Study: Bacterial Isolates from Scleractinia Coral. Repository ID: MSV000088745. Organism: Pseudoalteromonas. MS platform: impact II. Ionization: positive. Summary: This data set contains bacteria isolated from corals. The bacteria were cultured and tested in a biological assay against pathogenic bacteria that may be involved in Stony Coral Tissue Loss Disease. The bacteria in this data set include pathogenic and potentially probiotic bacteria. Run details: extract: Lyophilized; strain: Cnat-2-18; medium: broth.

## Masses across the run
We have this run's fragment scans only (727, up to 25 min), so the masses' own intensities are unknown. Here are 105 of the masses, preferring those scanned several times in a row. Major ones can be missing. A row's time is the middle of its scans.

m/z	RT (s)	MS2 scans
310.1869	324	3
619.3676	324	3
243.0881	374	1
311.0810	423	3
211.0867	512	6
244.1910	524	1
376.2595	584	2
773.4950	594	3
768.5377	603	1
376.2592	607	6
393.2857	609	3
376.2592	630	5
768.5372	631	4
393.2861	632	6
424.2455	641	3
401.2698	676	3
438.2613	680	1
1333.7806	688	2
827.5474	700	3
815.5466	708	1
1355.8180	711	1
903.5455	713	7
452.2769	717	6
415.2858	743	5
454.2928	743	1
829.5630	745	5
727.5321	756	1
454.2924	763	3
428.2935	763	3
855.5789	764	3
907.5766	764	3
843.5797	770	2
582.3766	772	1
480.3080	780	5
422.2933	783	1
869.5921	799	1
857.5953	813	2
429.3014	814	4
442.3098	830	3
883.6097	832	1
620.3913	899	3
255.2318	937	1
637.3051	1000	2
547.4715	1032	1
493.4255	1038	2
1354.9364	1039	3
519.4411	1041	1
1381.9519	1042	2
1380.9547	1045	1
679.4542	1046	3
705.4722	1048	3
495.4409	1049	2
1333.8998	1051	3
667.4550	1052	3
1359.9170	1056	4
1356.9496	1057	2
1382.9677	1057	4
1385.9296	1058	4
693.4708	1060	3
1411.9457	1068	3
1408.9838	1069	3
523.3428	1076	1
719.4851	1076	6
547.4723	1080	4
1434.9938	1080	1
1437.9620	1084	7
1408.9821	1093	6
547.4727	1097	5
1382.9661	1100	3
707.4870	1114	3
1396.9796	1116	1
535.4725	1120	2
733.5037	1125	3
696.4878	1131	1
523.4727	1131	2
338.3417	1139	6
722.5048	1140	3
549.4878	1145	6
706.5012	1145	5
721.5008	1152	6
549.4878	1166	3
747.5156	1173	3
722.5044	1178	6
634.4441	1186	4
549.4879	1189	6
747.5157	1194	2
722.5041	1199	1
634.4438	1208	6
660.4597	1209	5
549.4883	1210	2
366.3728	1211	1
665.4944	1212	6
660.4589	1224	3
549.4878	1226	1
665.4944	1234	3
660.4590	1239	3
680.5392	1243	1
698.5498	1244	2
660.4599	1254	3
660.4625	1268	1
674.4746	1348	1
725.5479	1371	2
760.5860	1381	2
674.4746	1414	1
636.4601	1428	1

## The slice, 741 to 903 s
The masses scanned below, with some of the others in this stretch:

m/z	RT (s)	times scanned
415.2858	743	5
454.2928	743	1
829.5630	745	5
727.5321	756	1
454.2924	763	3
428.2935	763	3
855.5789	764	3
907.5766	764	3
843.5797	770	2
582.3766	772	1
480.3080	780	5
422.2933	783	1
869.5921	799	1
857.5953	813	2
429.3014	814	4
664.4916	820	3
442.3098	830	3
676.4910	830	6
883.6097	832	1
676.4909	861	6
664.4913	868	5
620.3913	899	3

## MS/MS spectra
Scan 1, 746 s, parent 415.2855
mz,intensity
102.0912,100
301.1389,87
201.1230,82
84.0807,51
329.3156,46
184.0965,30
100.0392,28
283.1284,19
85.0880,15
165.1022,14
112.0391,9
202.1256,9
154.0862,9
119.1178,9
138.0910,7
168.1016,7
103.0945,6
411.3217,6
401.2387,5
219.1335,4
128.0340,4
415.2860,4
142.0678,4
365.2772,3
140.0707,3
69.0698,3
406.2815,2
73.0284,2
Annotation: Fragments with one fitting formula: 165.1022 C9H13N2O+, 154.0862 C8H12NO2+, 138.0910 C8H12NO+, 119.1178 C5H15N2O+, 112.0391 C5H6NO2+, 102.0912 C5H12NO+, 100.0392 C4H6NO2+, 84.0807 C5H10N+. Often a marker: 84.0807 (lysine or pipecolate immonium); isomers are possible.

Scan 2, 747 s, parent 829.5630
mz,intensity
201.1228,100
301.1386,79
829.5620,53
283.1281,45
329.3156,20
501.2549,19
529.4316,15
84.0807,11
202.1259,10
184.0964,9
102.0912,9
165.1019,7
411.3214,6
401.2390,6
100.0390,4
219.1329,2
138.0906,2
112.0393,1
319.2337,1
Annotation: Ion C41H77N6O11+, likely [M+H]+ of C41H76N6O11; structure open.
Ranked candidates for C41H76N6O11 [M+H]+:
- CCCCCCCCCCCCCC(=O)NCCCCCN(O)C(=O)CCC(=O)NCCCCCN(O)C(=O)CCC(=O)NCCCCCN(O)C(=O)CCC(=O)O (in silico) 0.14
- CC(C)CCCCCCCCCCC(=O)N(O)CCCCCNC(=O)CCC(=O)N(O)CCCCCNC(=O)CCC(=O)N(O)CCCCCNC(=O)CCC(=O)O (in silico) 0.03
- none of these 0.83
Assigned peaks:
- 84.0807 C5H10N+
- 100.0390 C4H6NO2+
- 102.0912 C5H12NO+
- 165.1019 C9H13N2O+
- 184.0964 C9H14NO3+
- 201.1228 C9H17N2O3+
- 283.1281 C13H19N2O5+
- 301.1386 C13H21N2O6+
- 329.3156 C19H41N2O2+
- 411.3214 C23H43N2O4+
- 501.2549 C22H37N4O9+
- 529.4316 C28H57N4O5+
- 829.5620 C41H77N6O11+ precursor

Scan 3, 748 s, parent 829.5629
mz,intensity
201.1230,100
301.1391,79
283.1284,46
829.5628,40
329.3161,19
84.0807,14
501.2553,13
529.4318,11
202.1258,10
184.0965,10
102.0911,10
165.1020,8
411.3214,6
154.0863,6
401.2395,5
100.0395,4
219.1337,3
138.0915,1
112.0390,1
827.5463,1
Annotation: Ion C41H77N6O11+, likely [M+H]+ of C41H76N6O11; structure open.
Ranked candidates for C41H76N6O11 [M+H]+:
- CCCCCCCCCCCCCC(=O)NCCCCCN(O)C(=O)CCC(=O)NCCCCCN(O)C(=O)CCC(=O)NCCCCCN(O)C(=O)CCC(=O)O (in silico) 0.14
- CC(C)CCCCCCCCCCC(=O)N(O)CCCCCNC(=O)CCC(=O)N(O)CCCCCNC(=O)CCC(=O)N(O)CCCCCNC(=O)CCC(=O)O (in silico) 0.03
- none of these 0.83
Assigned peaks:
- 84.0807 C5H10N+
- 102.0911 C5H12NO+
- 154.0863 C8H12NO2+
- 165.1020 C9H13N2O+
- 184.0965 C9H14NO3+
- 201.1230 C9H17N2O3+
- 283.1284 C13H19N2O5+
- 301.1391 C13H21N2O6+
- 329.3161 C19H41N2O2+
- 411.3214 C23H43N2O4+
- 501.2553 C22H37N4O9+
- 529.4318 C28H57N4O5+
- 829.5628 C41H77N6O11+ precursor

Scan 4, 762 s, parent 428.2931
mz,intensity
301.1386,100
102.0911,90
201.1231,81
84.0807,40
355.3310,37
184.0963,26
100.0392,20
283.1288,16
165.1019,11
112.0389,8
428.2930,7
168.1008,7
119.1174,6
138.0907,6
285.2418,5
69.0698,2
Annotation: Fragments with one fitting formula: 165.1019 C9H13N2O+, 119.1174 C5H15N2O+, 112.0389 C5H6NO2+, 102.0911 C5H12NO+, 100.0392 C4H6NO2+, 84.0807 C5H10N+. Often a marker: 84.0807 (lysine or pipecolate immonium); isomers are possible.

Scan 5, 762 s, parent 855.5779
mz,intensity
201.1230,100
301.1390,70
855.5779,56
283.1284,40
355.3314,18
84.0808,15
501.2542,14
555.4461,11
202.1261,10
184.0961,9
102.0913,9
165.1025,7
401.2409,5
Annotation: Fragments with one fitting formula: 165.1025 C9H13N2O+, 102.0913 C5H12NO+, 84.0808 C5H10N+. Often a marker: 84.0808 (lysine or pipecolate immonium); isomers are possible.

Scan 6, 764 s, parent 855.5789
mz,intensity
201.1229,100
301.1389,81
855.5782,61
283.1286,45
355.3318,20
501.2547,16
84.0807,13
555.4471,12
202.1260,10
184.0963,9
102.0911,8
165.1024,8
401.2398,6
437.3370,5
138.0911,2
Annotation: Fragments with one fitting formula: 165.1024 C9H13N2O+, 102.0911 C5H12NO+, 84.0807 C5H10N+.

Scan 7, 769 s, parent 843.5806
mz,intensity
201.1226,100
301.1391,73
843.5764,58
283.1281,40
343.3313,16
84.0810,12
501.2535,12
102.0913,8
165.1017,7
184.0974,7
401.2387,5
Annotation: Ion formula probably C42H79N6O11+.
Assigned peaks:
- 84.0810 C5H10N+
- 102.0913 C5H12NO+
- 165.1017 C9H13N2O+
- 184.0974 C9H14NO3+
- 201.1226 C9H17N2O3+
- 283.1281 C13H19N2O5+
- 301.1391 C13H21N2O6+
- 343.3313 C20H43N2O2+
- 843.5764 C42H79N6O11+ precursor

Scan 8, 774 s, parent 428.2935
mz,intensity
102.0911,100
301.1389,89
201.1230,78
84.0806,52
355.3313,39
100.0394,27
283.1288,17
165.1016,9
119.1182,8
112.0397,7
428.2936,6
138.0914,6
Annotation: Fragments with one fitting formula: 138.0914 C8H12NO+, 119.1182 C5H15N2O+, 112.0397 C5H6NO2+, 102.0911 C5H12NO+, 100.0394 C4H6NO2+, 84.0806 C5H10N+. Often a marker: 84.0806 (lysine or pipecolate immonium); isomers are possible.

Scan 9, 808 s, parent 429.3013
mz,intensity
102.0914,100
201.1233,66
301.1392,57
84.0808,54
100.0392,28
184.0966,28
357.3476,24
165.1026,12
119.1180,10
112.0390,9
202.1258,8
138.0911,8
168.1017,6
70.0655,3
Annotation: Fragments with one fitting formula: 165.1026 C9H13N2O+, 138.0911 C8H12NO+, 119.1180 C5H15N2O+, 112.0390 C5H6NO2+, 102.0914 C5H12NO+, 100.0392 C4H6NO2+, 84.0808 C5H10N+. Often a marker: 84.0808 (lysine or pipecolate immonium); isomers are possible.

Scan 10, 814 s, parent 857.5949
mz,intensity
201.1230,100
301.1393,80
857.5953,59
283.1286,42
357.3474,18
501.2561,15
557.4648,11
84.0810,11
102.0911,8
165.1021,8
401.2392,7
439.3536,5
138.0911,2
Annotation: Ion C43H81N6O11+, likely [M+H]+ of C43H80N6O11; structure open.
Ranked candidates for C43H80N6O11 [M+H]+:
- CCCCCCCCCCCCCCCC(=O)NCCCCCN(O)C(=O)CCC(=O)NCCCCCN(O)C(=O)CCC(=O)NCCCCCN(O)C(=O)CCC(=O)O (in silico) 0.17
- none of these 0.83
Assigned peaks:
- 84.0810 C5H10N+
- 102.0911 C5H12NO+
- 165.1021 C9H13N2O+
- 201.1230 C9H17N2O3+
- 283.1286 C13H19N2O5+
- 301.1393 C13H21N2O6+
- 357.3474 C21H45N2O2+
- 501.2561 C22H37N4O9+
- 857.5953 C43H81N6O11+ precursor

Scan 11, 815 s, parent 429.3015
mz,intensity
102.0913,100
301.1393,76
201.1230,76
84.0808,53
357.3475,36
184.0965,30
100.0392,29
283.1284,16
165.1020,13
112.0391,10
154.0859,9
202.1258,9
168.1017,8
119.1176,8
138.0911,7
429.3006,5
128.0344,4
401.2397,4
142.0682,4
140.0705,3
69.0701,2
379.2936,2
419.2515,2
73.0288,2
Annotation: Fragments with one fitting formula: 165.1020 C9H13N2O+, 154.0859 C8H12NO2+, 138.0911 C8H12NO+, 119.1176 C5H15N2O+, 112.0391 C5H6NO2+, 102.0913 C5H12NO+, 100.0392 C4H6NO2+, 84.0808 C5H10N+. Often a marker: 84.0808 (lysine or pipecolate immonium); isomers are possible.

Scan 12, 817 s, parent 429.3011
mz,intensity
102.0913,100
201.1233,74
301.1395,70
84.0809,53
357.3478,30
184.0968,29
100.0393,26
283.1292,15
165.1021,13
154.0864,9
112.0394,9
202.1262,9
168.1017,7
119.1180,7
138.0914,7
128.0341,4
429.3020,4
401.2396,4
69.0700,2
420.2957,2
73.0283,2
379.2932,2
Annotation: Fragments with one fitting formula: 165.1021 C9H13N2O+, 154.0864 C8H12NO2+, 138.0914 C8H12NO+, 119.1180 C5H15N2O+, 112.0394 C5H6NO2+, 102.0913 C5H12NO+, 100.0393 C4H6NO2+, 84.0809 C5H10N+. Often a marker: 84.0809 (lysine or pipecolate immonium); isomers are possible.

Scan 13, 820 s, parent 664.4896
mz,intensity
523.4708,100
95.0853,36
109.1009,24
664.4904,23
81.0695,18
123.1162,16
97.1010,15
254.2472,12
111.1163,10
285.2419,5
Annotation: phosphatidylethanolamine; PE 30:0; C35H70NO8P; [M+H]+.
Assigned peaks:
- 81.0695 C6H9+
- 95.0853 C7H11+
- 97.1010 C7H13+
- 109.1009 C8H13+
- 111.1163 C8H15+
- 123.1162 C9H15+
- 254.2472 C16H32NO+
- 285.2419 C17H33O3+
- 523.4708 C33H63O4+
- 664.4904 C35H71NO8P+ precursor

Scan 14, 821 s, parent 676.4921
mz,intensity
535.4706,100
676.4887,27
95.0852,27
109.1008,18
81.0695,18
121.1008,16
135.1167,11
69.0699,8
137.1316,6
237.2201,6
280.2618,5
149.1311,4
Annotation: PE 31:1, C36H70NO8P, [M+H]+; phosphatidylethanolamine by its class-specific fragments.
Assigned peaks:
- 69.0699 C5H9+
- 81.0695 C6H9+
- 95.0852 C7H11+
- 109.1008 C8H13+
- 137.1316 C10H17+
- 535.4706 C34H63O4+
- 676.4887 C36H71NO8P+ precursor

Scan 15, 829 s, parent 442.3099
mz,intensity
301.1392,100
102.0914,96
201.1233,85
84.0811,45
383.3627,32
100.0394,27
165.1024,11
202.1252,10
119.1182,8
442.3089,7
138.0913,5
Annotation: Fragments with one fitting formula: 165.1024 C9H13N2O+, 138.0913 C8H12NO+, 119.1182 C5H15N2O+, 102.0914 C5H12NO+, 100.0394 C4H6NO2+, 84.0811 C5H10N+. Often a marker: 84.0811 (lysine or pipecolate immonium); isomers are possible.

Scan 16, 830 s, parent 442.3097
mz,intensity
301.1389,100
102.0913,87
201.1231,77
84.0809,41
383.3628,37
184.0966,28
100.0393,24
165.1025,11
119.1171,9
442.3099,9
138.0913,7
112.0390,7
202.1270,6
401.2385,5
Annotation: Fragments with one fitting formula: 165.1025 C9H13N2O+, 138.0913 C8H12NO+, 112.0390 C5H6NO2+, 102.0913 C5H12NO+, 100.0393 C4H6NO2+, 84.0809 C5H10N+. Often a marker: 84.0809 (lysine or pipecolate immonium); isomers are possible.

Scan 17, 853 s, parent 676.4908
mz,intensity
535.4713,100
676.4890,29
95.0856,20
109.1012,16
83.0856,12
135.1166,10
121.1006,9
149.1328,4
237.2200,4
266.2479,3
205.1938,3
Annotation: Lipid: PE 31:1 (C36H70NO8P, [M+H]+).
Assigned peaks:
- 83.0856 C6H11+
- 95.0856 C7H11+
- 109.1012 C8H13+
- 149.1328 C11H17+
- 535.4713 C34H63O4+
- 676.4890 C36H71NO8P+ precursor

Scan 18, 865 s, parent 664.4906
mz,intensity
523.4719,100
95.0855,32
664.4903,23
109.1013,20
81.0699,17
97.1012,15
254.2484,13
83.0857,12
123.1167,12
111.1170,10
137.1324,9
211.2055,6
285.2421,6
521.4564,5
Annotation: phosphatidylethanolamine; PE 30:0; C35H70NO8P; [M+H]+. Sum composition; the individual chains are not resolved.
Assigned peaks:
- 81.0699 C6H9+
- 83.0857 C6H11+
- 95.0855 C7H11+
- 97.1012 C7H13+
- 109.1013 C8H13+
- 111.1170 C8H15+
- 123.1167 C9H15+
- 137.1324 C10H17+
- 211.2055 C14H27O+
- 254.2484 C16H32NO+
- 285.2421 C17H33O3+
- 521.4564 C33H61O4+
- 523.4719 C33H63O4+
- 664.4903 C35H71NO8P+ precursor

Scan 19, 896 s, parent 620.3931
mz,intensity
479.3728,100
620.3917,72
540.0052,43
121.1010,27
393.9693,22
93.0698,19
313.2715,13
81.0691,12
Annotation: Ion formula probably C31H59NO9P+. A better scan would help confirm this.
Assigned peaks:
- 81.0691 C6H9+
- 93.0698 C7H9+
- 479.3728 C29H51O5+
- 620.3917 C31H59NO9P+ precursor

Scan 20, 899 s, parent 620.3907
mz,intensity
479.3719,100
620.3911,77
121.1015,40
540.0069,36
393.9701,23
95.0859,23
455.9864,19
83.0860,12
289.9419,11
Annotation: Ion formula C31H59NO9P+; adduct and structure open.
Assigned peaks:
- 83.0860 C6H11+
- 95.0859 C7H11+
- 479.3719 C29H51O5+
- 620.3911 C31H59NO9P+ precursor

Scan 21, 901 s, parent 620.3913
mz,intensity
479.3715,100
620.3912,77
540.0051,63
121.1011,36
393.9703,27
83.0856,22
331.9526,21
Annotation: Ion formula probably C31H59NO9P+. Likely class: Glycerophospholipids. A better scan would help confirm this.
Assigned peaks:
- 83.0856 C6H11+
- 479.3715 C29H51O5+
- 620.3912 C31H59NO9P+ precursor

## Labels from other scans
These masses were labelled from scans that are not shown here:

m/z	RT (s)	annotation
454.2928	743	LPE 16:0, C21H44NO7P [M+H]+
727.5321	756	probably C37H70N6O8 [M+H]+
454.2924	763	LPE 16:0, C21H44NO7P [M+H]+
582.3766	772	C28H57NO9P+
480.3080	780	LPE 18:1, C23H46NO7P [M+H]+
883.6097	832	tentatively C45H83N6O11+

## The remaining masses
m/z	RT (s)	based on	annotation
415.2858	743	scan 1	unknown
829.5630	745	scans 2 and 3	probably C41H76N6O11 [M+H]+
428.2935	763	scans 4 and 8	unknown
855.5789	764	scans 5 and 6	unknown
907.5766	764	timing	probably [2M+H]+ of the molecule that gives 454.2924 (LPE 16:0)
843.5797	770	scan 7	tentatively C42H79N6O11+
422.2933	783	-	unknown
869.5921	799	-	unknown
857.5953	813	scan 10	probably C43H80N6O11 [M+H]+
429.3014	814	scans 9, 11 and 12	unknown
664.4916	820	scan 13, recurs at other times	PE 30:0, C35H70NO8P [M+H]+ (perhaps background, or a peak's tail)
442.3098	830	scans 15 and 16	unknown
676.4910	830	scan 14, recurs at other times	PE 31:1, C36H70NO8P [M+H]+ (perhaps background, or a peak's tail)
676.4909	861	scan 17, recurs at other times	PE 31:1, C36H70NO8P [M+H]+ (perhaps background, or a peak's tail)
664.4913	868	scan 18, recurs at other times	PE 30:0, C35H70NO8P [M+H]+ (perhaps background, or a peak's tail)
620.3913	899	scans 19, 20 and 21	tentatively C31H59NO9P+

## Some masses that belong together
- At 763 s, 2 masses probably come from one molecule, LPE 16:0 (C21H44NO7P): 454.2924 [M+H]+ and 907.5766 [2M+H]+.